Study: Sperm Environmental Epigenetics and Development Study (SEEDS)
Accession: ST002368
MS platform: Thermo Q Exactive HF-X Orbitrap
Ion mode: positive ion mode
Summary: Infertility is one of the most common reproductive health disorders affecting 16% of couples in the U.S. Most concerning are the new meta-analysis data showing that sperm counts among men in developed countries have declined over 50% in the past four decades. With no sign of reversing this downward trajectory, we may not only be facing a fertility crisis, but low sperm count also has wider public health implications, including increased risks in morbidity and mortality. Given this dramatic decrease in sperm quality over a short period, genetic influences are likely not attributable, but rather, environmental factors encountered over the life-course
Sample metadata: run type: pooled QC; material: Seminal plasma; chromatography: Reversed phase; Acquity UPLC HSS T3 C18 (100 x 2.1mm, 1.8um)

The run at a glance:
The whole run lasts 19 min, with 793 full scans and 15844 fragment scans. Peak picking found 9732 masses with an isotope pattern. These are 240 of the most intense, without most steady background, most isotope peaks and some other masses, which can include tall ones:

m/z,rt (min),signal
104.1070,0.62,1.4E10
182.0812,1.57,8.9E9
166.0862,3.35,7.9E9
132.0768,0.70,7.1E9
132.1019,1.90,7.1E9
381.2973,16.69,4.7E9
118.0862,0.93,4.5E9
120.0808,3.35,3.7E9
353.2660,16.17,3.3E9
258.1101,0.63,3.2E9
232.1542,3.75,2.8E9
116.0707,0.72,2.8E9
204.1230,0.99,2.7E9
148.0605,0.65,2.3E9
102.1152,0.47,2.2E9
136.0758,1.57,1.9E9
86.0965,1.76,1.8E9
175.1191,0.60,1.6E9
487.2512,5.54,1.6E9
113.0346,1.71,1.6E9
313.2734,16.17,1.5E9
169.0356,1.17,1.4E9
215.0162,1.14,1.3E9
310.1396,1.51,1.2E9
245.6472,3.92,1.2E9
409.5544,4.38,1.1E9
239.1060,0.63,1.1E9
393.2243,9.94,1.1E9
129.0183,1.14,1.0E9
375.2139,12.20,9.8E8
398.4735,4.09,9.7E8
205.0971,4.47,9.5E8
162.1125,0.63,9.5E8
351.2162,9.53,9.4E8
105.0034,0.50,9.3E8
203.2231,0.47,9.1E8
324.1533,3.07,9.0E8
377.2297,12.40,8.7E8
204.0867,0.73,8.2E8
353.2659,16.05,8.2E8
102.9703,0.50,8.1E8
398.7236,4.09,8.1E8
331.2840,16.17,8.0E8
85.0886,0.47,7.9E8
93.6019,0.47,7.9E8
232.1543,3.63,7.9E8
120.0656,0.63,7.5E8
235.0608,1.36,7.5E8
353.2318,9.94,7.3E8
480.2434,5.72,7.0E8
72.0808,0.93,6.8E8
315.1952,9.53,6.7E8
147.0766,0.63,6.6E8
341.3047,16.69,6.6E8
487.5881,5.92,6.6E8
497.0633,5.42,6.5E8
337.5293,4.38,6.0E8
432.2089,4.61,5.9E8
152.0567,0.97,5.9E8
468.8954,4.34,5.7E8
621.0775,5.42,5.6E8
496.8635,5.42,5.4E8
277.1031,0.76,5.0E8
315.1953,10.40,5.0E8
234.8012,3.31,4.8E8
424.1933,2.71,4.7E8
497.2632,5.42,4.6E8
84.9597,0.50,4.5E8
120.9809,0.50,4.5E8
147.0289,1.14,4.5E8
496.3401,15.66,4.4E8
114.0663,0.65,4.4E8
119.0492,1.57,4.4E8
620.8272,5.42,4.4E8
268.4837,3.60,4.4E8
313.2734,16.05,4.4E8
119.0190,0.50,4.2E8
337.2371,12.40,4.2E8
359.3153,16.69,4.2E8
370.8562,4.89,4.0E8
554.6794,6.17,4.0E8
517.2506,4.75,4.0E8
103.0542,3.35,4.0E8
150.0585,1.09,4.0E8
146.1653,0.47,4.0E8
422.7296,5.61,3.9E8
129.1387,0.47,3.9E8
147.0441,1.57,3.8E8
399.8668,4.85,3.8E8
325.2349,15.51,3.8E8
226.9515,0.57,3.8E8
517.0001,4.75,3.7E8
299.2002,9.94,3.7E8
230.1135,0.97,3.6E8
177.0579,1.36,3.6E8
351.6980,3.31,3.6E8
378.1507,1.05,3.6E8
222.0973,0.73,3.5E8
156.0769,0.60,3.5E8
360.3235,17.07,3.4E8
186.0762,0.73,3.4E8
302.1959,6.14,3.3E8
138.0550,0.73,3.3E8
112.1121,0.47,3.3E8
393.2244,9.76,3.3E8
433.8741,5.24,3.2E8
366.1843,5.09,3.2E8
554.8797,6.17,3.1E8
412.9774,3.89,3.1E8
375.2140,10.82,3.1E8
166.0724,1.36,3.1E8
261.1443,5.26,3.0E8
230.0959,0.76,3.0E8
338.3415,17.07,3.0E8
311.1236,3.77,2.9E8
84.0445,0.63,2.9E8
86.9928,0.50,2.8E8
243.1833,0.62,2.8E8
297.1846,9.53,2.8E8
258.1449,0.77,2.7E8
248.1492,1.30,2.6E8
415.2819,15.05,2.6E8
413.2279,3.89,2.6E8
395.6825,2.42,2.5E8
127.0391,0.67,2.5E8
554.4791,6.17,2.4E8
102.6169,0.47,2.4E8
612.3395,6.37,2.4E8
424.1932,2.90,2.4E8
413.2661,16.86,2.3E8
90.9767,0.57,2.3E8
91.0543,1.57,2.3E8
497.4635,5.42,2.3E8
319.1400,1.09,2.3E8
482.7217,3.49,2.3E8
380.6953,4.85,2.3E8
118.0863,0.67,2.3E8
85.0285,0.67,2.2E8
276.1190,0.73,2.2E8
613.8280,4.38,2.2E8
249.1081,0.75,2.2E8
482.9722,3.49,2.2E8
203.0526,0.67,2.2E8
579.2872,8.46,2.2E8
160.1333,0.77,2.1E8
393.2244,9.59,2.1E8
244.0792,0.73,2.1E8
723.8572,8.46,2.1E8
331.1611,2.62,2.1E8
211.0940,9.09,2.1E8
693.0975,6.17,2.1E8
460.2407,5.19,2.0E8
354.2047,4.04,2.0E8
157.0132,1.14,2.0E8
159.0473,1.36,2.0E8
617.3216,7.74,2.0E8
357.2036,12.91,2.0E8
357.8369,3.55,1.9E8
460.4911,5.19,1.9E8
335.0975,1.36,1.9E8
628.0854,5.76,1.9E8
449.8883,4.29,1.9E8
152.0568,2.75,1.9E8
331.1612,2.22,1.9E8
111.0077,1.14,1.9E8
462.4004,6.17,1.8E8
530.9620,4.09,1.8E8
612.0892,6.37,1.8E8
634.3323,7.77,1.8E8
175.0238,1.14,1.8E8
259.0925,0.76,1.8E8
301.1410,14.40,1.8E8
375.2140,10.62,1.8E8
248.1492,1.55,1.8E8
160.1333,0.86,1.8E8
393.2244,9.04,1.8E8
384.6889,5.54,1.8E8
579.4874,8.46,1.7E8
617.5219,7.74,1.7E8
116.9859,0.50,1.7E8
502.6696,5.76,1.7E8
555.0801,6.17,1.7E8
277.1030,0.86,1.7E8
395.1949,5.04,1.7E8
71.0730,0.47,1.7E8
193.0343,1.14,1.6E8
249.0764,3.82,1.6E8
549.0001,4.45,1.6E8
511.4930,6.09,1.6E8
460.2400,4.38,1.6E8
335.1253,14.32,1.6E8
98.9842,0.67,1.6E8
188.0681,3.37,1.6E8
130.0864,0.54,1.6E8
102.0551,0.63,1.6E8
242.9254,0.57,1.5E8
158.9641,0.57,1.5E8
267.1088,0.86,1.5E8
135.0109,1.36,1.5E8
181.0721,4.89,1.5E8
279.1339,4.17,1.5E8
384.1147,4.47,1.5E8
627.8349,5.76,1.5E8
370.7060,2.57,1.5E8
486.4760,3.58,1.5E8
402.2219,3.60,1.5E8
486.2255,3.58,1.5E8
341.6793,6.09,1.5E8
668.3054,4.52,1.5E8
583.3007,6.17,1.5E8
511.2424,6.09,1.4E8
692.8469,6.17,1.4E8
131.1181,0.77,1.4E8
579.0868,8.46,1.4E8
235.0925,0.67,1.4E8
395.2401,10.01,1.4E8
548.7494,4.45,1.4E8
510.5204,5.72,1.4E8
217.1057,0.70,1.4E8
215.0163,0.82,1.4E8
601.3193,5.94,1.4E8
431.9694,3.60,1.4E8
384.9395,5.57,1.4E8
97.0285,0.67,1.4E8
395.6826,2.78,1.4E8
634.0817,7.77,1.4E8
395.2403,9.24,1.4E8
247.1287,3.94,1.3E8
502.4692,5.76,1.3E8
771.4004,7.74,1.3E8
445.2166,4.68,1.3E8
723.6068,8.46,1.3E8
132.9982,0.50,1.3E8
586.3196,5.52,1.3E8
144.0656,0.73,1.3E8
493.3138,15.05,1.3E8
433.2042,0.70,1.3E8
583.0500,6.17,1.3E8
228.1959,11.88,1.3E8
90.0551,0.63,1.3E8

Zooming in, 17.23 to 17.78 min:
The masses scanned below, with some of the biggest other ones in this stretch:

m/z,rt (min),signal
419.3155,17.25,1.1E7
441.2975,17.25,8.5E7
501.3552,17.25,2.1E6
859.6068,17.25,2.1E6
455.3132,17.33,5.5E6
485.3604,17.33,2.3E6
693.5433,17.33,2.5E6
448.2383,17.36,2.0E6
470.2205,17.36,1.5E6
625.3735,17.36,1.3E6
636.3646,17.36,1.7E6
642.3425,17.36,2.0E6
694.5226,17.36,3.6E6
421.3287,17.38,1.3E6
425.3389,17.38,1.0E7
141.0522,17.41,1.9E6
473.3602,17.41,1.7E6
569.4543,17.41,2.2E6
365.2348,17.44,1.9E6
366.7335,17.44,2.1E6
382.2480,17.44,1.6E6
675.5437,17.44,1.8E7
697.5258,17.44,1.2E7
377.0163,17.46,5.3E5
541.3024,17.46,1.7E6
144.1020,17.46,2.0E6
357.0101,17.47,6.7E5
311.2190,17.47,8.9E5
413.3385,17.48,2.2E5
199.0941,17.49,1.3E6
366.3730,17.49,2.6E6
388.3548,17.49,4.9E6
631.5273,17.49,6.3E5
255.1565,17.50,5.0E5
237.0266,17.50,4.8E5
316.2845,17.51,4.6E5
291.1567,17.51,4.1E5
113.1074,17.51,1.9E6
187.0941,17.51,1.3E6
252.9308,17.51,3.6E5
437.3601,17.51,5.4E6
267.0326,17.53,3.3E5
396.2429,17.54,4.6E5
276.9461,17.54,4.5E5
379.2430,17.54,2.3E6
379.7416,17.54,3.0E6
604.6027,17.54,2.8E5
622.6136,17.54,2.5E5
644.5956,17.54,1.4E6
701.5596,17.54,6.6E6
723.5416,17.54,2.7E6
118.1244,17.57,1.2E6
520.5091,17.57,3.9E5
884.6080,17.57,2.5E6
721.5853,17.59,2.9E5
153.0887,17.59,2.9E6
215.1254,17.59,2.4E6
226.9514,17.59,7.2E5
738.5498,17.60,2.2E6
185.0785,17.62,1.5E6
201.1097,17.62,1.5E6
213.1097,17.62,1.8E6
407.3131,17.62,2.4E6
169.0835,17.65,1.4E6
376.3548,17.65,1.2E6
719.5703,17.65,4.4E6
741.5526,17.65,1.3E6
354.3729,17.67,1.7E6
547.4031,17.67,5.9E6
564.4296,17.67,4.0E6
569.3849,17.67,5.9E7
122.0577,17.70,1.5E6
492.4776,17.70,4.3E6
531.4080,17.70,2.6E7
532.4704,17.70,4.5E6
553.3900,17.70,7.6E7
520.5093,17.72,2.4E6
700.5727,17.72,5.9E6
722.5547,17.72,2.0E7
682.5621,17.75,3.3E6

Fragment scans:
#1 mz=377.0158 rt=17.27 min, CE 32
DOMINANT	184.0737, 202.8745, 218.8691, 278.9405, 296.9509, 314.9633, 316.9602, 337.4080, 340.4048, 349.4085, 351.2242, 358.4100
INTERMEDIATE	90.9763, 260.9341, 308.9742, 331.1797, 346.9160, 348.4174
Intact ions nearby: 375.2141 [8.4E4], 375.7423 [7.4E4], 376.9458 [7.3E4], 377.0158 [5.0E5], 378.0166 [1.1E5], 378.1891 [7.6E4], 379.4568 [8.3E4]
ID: Reads as inorganic or metal-containing ion. This scan alone may not settle the call. Confidence 0.78.

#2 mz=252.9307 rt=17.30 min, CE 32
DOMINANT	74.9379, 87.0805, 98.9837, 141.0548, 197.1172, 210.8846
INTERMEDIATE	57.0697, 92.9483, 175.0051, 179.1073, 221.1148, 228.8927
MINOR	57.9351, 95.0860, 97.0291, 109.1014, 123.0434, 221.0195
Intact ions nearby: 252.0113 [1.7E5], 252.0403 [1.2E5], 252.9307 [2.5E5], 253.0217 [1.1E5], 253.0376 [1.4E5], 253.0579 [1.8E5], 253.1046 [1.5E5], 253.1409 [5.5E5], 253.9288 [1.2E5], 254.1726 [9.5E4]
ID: Losses from the precursor: C3H6 to 210.8846. The spectrum may be mixed.

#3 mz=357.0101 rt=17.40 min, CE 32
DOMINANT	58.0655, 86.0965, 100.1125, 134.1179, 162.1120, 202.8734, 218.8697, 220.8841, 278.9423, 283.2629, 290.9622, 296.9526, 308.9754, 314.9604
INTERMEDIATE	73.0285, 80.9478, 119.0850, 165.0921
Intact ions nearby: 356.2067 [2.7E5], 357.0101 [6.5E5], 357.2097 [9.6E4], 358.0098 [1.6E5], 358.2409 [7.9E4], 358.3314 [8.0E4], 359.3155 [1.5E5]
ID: Reads as inorganic or metal-containing ion. Confidence 0.80.

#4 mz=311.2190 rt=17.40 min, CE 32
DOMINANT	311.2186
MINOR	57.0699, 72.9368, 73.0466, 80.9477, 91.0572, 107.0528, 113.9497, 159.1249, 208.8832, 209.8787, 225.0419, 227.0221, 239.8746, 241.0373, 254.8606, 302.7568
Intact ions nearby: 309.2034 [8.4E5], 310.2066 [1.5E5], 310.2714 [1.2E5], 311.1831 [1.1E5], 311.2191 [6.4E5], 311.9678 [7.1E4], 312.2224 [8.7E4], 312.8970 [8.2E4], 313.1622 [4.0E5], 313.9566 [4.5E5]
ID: Reads as magnesium adduct ion (MgC18H32ONa+). Confidence 0.97.

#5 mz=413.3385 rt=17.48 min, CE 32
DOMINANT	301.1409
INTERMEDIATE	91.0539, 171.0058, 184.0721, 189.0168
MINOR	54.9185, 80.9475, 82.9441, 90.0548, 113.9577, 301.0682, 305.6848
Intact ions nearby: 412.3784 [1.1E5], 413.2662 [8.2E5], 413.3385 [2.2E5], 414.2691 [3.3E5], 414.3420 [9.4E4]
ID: Low-mass fragments fit 91.0539 C7H7+, 90.0548 C3H8NO2+. The spectrum may be mixed.

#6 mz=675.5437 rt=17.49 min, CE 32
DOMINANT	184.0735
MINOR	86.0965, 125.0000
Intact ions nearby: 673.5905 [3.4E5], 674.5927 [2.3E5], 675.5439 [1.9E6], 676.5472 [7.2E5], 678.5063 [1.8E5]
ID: Fragments are those of a sphingomyelin. Mass fits SM 32:1;O2, C37H75N2O6P, as [M+H]+.
Peak formulas, by exact mass: m/z 184.0735 C5H15NO4P+; m/z 125.0000 C2H6O4P+; m/z 86.0965 C5H12N+

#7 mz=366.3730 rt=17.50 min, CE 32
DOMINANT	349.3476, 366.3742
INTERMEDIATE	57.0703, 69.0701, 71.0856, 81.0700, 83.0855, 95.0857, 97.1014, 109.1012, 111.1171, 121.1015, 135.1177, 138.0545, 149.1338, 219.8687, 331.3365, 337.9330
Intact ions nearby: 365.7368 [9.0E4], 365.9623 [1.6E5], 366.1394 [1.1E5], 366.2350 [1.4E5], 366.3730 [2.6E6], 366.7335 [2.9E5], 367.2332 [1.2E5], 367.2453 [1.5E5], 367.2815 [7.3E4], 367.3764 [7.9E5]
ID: Likely formula C24H47NO ([M+H]+, ion C24H48NO+). Confidence 0.93. Likely class: Fatty Acyls.
Peak formulas, by exact mass: m/z 366.3742 C24H48NO+ (precursor); m/z 349.3476 C24H45O+; m/z 331.3365 C24H43+; m/z 135.1177 C10H15+; m/z 121.1015 C9H13+; m/z 111.1171 C8H15+; m/z 109.1012 C8H13+; m/z 97.1014 C7H13+; m/z 95.0857 C7H11+; m/z 83.0855 C6H11+; m/z 81.0700 C6H9+; m/z 71.0856 C5H11+; m/z 69.0701 C5H9+; m/z 57.0703 C4H9+

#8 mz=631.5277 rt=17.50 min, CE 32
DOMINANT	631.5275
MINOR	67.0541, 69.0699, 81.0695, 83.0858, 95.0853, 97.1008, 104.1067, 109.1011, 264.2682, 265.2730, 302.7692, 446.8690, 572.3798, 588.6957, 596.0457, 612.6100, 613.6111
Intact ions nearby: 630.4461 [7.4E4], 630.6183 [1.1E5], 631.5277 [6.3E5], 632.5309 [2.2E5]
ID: Low-mass fragments fit 109.1011 C8H13+, 104.1067 C5H14NO+, 97.1008 C7H13+, 95.0853 C7H11+, 83.0858 C6H11+, 81.0695 C6H9+, 69.0699 C5H9+, 67.0541 C5H7+.

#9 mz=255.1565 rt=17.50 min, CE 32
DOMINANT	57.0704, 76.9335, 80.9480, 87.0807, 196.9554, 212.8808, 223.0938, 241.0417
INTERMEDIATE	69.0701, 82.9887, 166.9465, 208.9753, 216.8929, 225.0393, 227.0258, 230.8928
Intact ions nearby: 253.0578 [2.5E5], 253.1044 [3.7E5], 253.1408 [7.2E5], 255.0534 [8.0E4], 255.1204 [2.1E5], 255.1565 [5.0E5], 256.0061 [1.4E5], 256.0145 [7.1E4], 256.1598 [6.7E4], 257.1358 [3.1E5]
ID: Low-mass fragments fit 87.0807 C5H11O+, 69.0701 C5H9+, 57.0704 C4H9+.

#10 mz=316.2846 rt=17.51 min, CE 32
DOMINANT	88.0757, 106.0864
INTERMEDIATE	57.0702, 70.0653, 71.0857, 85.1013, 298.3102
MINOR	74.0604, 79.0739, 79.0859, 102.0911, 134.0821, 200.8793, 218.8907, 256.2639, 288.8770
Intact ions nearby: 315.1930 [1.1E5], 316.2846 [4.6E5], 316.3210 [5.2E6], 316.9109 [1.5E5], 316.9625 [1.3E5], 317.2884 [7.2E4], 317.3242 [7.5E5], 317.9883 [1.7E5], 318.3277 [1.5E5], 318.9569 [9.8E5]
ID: Composition C18H38NO3+; not identified further. Confidence 1.00.
Peak formulas, by exact mass: m/z 256.2639 C16H34NO+; m/z 134.0821 C5H12NO3+; m/z 106.0864 C4H12NO2+; m/z 102.0911 C5H12NO+; m/z 88.0757 C4H10NO+; m/z 85.1013 C6H13+; m/z 74.0604 C3H8NO+; m/z 71.0857 C5H11+; m/z 70.0653 C4H8N+; m/z 57.0702 C4H9+
Candidates for C18H37NO3 [M+H]+, with the chance of each: N,N-bis(2-hydroxyethyl)tetradecanamide, CCCCCCCCCCCCCC(=O)N(CCO)CCO: 0.25; other: 0.75

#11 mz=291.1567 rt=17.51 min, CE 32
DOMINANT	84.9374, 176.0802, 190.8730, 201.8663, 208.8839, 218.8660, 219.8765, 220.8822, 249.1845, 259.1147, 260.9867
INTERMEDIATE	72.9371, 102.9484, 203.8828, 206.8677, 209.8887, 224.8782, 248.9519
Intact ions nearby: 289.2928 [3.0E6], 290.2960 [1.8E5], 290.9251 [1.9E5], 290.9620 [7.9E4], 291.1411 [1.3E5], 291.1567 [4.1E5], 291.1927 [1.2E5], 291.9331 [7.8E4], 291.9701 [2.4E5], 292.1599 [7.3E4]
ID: Reads as inorganic or metal-containing ion. Confidence 0.80. The spectrum may be mixed.

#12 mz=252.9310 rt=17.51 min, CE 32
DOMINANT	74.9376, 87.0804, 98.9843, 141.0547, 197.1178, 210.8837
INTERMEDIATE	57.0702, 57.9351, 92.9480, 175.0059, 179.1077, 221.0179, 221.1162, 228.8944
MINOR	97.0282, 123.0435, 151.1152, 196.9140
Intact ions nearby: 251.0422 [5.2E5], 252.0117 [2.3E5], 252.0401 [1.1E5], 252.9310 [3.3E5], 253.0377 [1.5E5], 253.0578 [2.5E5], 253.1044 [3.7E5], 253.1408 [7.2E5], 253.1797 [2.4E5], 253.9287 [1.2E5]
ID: Losses from the precursor: C3H6 to 210.8837. The spectrum may be mixed.

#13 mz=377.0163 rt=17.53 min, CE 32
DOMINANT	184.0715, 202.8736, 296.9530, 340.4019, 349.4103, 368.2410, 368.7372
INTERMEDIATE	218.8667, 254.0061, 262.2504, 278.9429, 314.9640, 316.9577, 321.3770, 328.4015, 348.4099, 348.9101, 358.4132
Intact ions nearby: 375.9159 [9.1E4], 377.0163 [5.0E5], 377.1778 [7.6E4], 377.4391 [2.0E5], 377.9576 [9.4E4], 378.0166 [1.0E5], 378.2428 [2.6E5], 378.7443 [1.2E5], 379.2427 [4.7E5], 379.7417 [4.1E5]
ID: Reads as inorganic or metal-containing ion. This scan alone may not settle the call. Confidence 0.78.

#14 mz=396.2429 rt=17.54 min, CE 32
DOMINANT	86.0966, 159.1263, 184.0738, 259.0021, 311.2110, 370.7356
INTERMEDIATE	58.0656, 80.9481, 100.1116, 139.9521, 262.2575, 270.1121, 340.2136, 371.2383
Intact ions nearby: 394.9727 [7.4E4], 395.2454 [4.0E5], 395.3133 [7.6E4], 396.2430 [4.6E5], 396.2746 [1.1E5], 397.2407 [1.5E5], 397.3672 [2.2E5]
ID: Low-mass fragments fit 100.1116 C6H14N+, 86.0966 C5H12N+, 58.0656 C3H8N+.

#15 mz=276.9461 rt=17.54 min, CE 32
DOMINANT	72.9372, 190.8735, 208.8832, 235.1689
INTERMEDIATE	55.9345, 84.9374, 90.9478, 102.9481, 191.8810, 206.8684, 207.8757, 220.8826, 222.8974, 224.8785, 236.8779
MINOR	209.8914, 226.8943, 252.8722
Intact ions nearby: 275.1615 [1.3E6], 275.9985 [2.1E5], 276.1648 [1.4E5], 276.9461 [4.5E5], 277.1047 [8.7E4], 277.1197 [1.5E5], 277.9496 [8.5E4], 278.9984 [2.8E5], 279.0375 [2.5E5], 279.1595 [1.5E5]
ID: Reads as inorganic or metal-containing ion. Confidence 0.80.

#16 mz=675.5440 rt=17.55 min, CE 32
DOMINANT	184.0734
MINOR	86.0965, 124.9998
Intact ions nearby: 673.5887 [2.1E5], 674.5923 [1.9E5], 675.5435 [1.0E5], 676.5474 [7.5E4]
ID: Level 3: SM 32:1;O2 | C37H75N2O6P | [M+H]+.
Peak formulas, by exact mass: m/z 184.0734 C5H15NO4P+; m/z 124.9998 C2H6O4P+; m/z 86.0965 C5H12N+

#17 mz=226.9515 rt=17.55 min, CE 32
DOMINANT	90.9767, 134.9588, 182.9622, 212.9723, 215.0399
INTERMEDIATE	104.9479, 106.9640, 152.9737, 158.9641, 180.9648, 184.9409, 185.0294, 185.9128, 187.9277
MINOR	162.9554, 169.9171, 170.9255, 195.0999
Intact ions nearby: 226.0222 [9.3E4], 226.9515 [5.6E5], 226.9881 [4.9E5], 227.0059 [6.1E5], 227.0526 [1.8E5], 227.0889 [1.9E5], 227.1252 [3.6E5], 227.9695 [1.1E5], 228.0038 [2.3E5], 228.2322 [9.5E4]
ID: Reads as salt cluster ion. Confidence 0.80. The spectrum may be mixed.

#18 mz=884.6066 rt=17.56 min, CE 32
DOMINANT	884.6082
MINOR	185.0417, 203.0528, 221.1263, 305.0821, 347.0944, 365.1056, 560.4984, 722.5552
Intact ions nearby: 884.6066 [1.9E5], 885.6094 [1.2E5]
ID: Likely formula C46H87NO13 ([M+Na]+, ion C46H87NNaO13+). Confidence 0.88. Likely class: Sphingolipids.
Peak formulas, by exact mass: m/z 884.6082 C46H87NNaO13+ (precursor); m/z 722.5552 C40H77NNaO8+; m/z 365.1056 C12H22NaO11+; m/z 305.0821 C19H13O4+; m/z 203.0528 C6H12NaO6+; m/z 185.0417 C6H10NaO5+

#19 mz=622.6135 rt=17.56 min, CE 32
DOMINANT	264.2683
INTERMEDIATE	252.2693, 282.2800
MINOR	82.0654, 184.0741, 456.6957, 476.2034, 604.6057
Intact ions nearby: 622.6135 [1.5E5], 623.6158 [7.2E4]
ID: [M+H]+ of Cer 18:1;O2/22:0, C40H79NO3 (rule-based lipid annotation).
Peak formulas, by exact mass: m/z 282.2800 C18H36NO+; m/z 264.2683 C18H34N+; m/z 252.2693 C17H34N+; m/z 82.0654 C5H8N+

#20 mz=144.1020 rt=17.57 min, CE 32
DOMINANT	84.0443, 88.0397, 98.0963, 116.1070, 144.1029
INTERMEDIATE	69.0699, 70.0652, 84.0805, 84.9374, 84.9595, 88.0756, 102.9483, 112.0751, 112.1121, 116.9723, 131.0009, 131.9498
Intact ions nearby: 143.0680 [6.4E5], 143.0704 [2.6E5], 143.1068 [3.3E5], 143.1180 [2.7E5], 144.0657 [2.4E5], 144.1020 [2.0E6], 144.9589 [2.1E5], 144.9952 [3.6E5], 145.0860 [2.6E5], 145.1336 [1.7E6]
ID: Composition C7H14NO2+; not identified further. Confidence 0.98. Likely class: Carboxylic acids and derivatives.
Peak formulas, by exact mass: m/z 144.1029 C7H14NO2+ (precursor); m/z 116.1070 C6H14NO+; m/z 112.0751 C6H10NO+; m/z 98.0963 C6H12N+; m/z 88.0756 C4H10NO+; m/z 88.0397 C3H6NO2+; m/z 84.0805 C5H10N+; m/z 84.0443 C4H6NO+; m/z 70.0652 C4H8N+; m/z 69.0699 C5H9+

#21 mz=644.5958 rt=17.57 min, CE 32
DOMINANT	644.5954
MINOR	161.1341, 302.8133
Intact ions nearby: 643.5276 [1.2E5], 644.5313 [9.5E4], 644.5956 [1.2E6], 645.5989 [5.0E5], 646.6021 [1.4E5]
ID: Appears at about the same time as scan 19, and together they fit one molecule, C40H79NO3, as [M+H]+ there and [M+Na]+ here. The ion is then C40H79NNaO3+.

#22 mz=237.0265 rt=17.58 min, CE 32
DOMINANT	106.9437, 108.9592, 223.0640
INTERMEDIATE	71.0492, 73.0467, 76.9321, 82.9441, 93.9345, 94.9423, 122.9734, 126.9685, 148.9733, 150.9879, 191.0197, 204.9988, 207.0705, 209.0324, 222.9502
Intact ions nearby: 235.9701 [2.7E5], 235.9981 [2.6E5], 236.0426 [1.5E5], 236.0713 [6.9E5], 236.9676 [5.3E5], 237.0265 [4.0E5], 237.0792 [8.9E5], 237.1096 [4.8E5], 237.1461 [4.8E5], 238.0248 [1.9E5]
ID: Low-mass fragments fit 71.0492 C4H7O+. The spectrum may be mixed.

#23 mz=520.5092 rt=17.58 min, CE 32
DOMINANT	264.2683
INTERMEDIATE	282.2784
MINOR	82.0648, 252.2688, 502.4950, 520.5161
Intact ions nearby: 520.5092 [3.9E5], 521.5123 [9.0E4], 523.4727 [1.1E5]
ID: Composition C34H66NO2+; not identified further. Confidence 1.00. Likely class: Sphingolipids.
Peak formulas, by exact mass: m/z 282.2784 C18H36NO+; m/z 264.2683 C18H34N+; m/z 252.2688 C17H34N+

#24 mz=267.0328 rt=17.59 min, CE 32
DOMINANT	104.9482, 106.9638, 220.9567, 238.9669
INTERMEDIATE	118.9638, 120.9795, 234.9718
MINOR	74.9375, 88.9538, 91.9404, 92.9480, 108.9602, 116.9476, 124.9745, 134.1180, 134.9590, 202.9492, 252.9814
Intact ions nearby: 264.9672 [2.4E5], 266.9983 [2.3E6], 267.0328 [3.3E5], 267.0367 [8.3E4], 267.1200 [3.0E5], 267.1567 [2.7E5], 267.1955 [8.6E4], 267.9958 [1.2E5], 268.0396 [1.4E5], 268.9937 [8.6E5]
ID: Reads as inorganic or metal-containing ion. Confidence 0.80. The spectrum may be mixed.

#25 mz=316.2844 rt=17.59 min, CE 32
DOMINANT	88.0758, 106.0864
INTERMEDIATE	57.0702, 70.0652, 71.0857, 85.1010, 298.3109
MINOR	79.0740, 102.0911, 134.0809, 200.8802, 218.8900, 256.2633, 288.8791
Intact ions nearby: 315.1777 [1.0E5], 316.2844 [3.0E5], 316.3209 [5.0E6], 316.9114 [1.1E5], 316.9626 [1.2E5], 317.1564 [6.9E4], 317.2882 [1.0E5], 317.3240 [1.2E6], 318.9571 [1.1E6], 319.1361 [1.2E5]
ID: Composition C18H38NO3+; not identified further. Confidence 1.00.
Peak formulas, by exact mass: m/z 256.2633 C16H34NO+; m/z 134.0809 C5H12NO3+; m/z 106.0864 C4H12NO2+; m/z 102.0911 C5H12NO+; m/z 88.0758 C4H10NO+; m/z 85.1010 C6H13+; m/z 71.0857 C5H11+; m/z 70.0652 C4H8N+; m/z 57.0702 C4H9+
Candidates for C18H37NO3 [M+H]+, with the chance of each: N,N-bis(2-hydroxyethyl)tetradecanamide, CCCCCCCCCCCCCC(=O)N(CCO)CCO: 0.25; other: 0.75

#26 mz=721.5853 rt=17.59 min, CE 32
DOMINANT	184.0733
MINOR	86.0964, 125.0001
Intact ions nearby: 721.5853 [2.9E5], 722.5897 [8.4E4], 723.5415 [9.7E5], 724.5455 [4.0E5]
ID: A weak lead: SM 34:0;O3, C39H81N2O7P, [M+H]+. This scan alone may not settle the call. Confidence 0.69.
Peak formulas, by exact mass: m/z 184.0733 C5H15NO4P+; m/z 125.0001 C2H6O4P+; m/z 86.0964 C5H12N+

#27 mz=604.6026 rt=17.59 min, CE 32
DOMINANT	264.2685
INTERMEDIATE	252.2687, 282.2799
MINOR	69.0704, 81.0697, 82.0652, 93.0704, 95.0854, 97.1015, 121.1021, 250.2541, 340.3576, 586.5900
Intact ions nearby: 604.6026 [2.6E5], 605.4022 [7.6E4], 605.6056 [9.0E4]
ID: Comes out with scan 19, and the two masses fit one molecule, C40H79NO3, as [M+H]+ there and [M+H-H2O]+ here. The fragments point to ceramide: Cer 18:1;O2/22:0, C40H79NO3, [M+H-H2O]+. Double-bond positions are not determined.
Peak formulas, by exact mass: m/z 282.2799 C18H36NO+; m/z 264.2685 C18H34N+; m/z 252.2687 C17H34N+; m/z 250.2541 C17H32N+

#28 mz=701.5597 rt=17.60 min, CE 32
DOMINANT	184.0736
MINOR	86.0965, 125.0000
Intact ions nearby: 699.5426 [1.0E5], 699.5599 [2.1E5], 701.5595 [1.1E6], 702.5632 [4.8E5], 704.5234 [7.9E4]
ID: Lipid: SM 34:2;O2 (C39H77N2O6P, [M+H]+).
Peak formulas, by exact mass: m/z 184.0736 C5H15NO4P+; m/z 125.0000 C2H6O4P+; m/z 86.0965 C5H12N+

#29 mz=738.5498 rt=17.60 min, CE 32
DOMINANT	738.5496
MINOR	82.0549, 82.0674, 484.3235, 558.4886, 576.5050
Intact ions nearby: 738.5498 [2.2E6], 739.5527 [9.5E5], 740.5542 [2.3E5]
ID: Tentative composition C40H77NNaO9+.

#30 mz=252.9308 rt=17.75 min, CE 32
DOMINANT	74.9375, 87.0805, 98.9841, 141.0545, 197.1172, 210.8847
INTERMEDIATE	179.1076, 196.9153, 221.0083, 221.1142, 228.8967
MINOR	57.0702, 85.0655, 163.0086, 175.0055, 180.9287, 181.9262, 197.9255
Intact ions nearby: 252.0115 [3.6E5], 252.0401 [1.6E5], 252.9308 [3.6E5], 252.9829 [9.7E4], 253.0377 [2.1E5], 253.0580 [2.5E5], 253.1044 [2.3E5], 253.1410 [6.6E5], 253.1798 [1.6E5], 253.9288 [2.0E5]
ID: Losses from the precursor: C3H6 to 210.8847. The spectrum may be mixed.

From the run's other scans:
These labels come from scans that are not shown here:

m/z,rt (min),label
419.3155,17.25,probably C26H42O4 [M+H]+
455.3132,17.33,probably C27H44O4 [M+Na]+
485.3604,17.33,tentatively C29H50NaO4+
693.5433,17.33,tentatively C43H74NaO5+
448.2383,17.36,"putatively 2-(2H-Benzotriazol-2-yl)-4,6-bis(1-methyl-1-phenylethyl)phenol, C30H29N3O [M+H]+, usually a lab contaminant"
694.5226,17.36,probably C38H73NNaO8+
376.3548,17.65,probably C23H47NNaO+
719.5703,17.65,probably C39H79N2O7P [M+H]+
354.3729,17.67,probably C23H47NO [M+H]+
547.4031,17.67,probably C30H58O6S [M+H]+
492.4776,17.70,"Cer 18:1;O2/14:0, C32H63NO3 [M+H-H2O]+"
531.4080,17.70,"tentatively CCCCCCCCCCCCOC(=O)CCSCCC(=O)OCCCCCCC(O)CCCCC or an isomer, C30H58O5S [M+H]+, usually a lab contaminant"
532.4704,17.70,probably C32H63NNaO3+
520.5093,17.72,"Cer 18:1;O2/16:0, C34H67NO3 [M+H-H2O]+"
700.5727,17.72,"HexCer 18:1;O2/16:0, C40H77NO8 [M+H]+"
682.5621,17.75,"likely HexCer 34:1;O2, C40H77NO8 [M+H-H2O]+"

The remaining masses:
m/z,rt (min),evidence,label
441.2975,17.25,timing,probably [M+Na]+ of the molecule that gives 419.3155 (C26H42O4)
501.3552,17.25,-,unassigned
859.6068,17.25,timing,probably [2M+Na]+ of the molecule that gives 419.3155 (C26H42O4)
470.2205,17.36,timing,"probably [M+Na]+ of the molecule that gives 448.2383 (C30H29N3O), usually a lab contaminant"
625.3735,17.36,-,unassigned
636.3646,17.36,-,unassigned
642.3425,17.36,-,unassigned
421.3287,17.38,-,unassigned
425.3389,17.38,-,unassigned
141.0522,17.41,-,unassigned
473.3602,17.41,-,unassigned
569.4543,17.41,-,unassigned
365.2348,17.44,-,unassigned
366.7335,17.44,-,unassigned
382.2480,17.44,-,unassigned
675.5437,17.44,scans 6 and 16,"SM 32:1;O2, C37H75N2O6P [M+H]+"
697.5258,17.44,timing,probably [M+Na]+ of the molecule that gives 675.5437 (SM 32:1;O2)
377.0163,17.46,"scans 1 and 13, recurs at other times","probably an inorganic or metal-containing ion (perhaps background, or a peak's tail)"
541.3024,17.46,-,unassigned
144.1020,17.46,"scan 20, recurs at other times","C7H14NO2+ (perhaps background, or a peak's tail)"
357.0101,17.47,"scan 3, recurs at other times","probably an inorganic or metal-containing ion (perhaps background, or a peak's tail)"
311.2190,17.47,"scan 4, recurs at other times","probably a magnesium adduct ion (perhaps background, or a peak's tail)"
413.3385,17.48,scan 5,unassigned
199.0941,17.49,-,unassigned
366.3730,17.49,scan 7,probably C24H47NO [M+H]+
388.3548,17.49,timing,probably [M+Na]+ of the molecule that gives 366.3730 (C24H47NO)
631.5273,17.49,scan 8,unassigned
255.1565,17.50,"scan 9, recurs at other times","unassigned (perhaps background, or a peak's tail)"
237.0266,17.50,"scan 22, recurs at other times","unassigned (perhaps background, or a peak's tail)"
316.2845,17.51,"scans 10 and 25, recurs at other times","C18H38NO3+ (perhaps background, or a peak's tail)"
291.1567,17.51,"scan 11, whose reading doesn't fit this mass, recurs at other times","unassigned (perhaps background, or a peak's tail)"
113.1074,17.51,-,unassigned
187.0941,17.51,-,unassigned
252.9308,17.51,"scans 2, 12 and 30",unassigned
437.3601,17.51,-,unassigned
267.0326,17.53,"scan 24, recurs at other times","probably an inorganic or metal-containing ion (perhaps background, or a peak's tail)"
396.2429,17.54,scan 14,unassigned
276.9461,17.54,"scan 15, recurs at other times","probably an inorganic or metal-containing ion (perhaps background, or a peak's tail)"
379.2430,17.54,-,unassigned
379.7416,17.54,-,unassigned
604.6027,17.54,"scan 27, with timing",probably [M+H-H2O]+ of the molecule that gives 622.6136 (Cer 18:1;O2/22:0)
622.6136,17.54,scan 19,"Cer 18:1;O2/22:0, C40H79NO3 [M+H]+"
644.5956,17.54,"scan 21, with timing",probably [M+Na]+ of the molecule that gives 622.6136 (Cer 18:1;O2/22:0)
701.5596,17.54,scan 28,"SM 34:2;O2, C39H77N2O6P [M+H]+"
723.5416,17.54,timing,probably [M+Na]+ of the molecule that gives 701.5596 (SM 34:2;O2)
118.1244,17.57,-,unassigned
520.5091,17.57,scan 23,C34H66NO2+
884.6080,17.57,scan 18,probably C46H87NO13 [M+Na]+
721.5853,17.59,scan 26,"tentatively SM 34:0;O3, C39H81N2O7P [M+H]+"
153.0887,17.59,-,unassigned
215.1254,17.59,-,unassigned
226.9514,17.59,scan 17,probably a salt cluster ion
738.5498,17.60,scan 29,tentatively C40H77NNaO9+
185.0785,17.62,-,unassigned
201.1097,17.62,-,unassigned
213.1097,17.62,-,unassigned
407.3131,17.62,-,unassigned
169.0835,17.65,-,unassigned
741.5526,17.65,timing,probably [M+Na]+ of the molecule that gives 719.5703 (C39H79N2O7P)
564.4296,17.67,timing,probably [M+NH4]+ of the molecule that gives 547.4031 (C30H58O6S)
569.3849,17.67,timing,probably [M+Na]+ of the molecule that gives 547.4031 (C30H58O6S)
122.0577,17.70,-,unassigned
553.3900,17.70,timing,"probably [M+Na]+ of the molecule that gives 531.4080 (tentatively CCCCCCCCCCCCOC(=O)CCSCCC(=O)OCCCCCCC(O)CCCCC or an isomer), usually a lab contaminant"
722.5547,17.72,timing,probably [M+Na]+ of the molecule that gives 700.5727 (HexCer 18:1;O2/16:0)

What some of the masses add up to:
- At 17.25 min, 3 masses probably come from one molecule, C26H42O4: 419.3155 [M+H]+, 441.2975 [M+Na]+ and 859.6068 [2M+Na]+.
- At 17.36 min, 2 masses probably come from one molecule, putatively 2-(2H-Benzotriazol-2-yl)-4,6-bis(1-methyl-1-phenylethyl)phenol (C30H29N3O), usually a lab contaminant: 448.2383 [M+H]+ and 470.2205 [M+Na]+.
- At 17.44 min, 2 masses probably come from one molecule, SM 32:1;O2 (C37H75N2O6P): 675.5437 [M+H]+ and 697.5258 [M+Na]+.
- At 17.49 min, 2 masses probably come from one molecule, C24H47NO: 366.3730 [M+H]+ and 388.3548 [M+Na]+.
- At 17.54 min, 2 masses probably come from one molecule, SM 34:2;O2 (C39H77N2O6P): 701.5596 [M+H]+ and 723.5416 [M+Na]+.
- At 17.54 min, 3 masses probably come from one molecule, Cer 18:1;O2/22:0 (C40H79NO3): 622.6136 [M+H]+, 644.5956 [M+Na]+ and 604.6027 [M+H-H2O]+.
- At 17.65 min, 2 masses probably come from one molecule, C39H79N2O7P: 719.5703 [M+H]+ and 741.5526 [M+Na]+.
- At 17.67 min, 3 masses probably come from one molecule, C30H58O6S: 547.4031 [M+H]+, 569.3849 [M+Na]+ and 564.4296 [M+NH4]+.
- At 17.70 min, 2 masses probably come from one molecule, tentatively CCCCCCCCCCCCOC(=O)CCSCCC(=O)OCCCCCCC(O)CCCCC or an isomer (C30H58O5S), usually a lab contaminant: 531.4080 [M+H]+ and 553.3900 [M+Na]+.
- At 17.72 min, 2 masses probably come from one molecule, HexCer 18:1;O2/16:0 (C40H77NO8): 700.5727 [M+H]+ and 722.5547 [M+Na]+.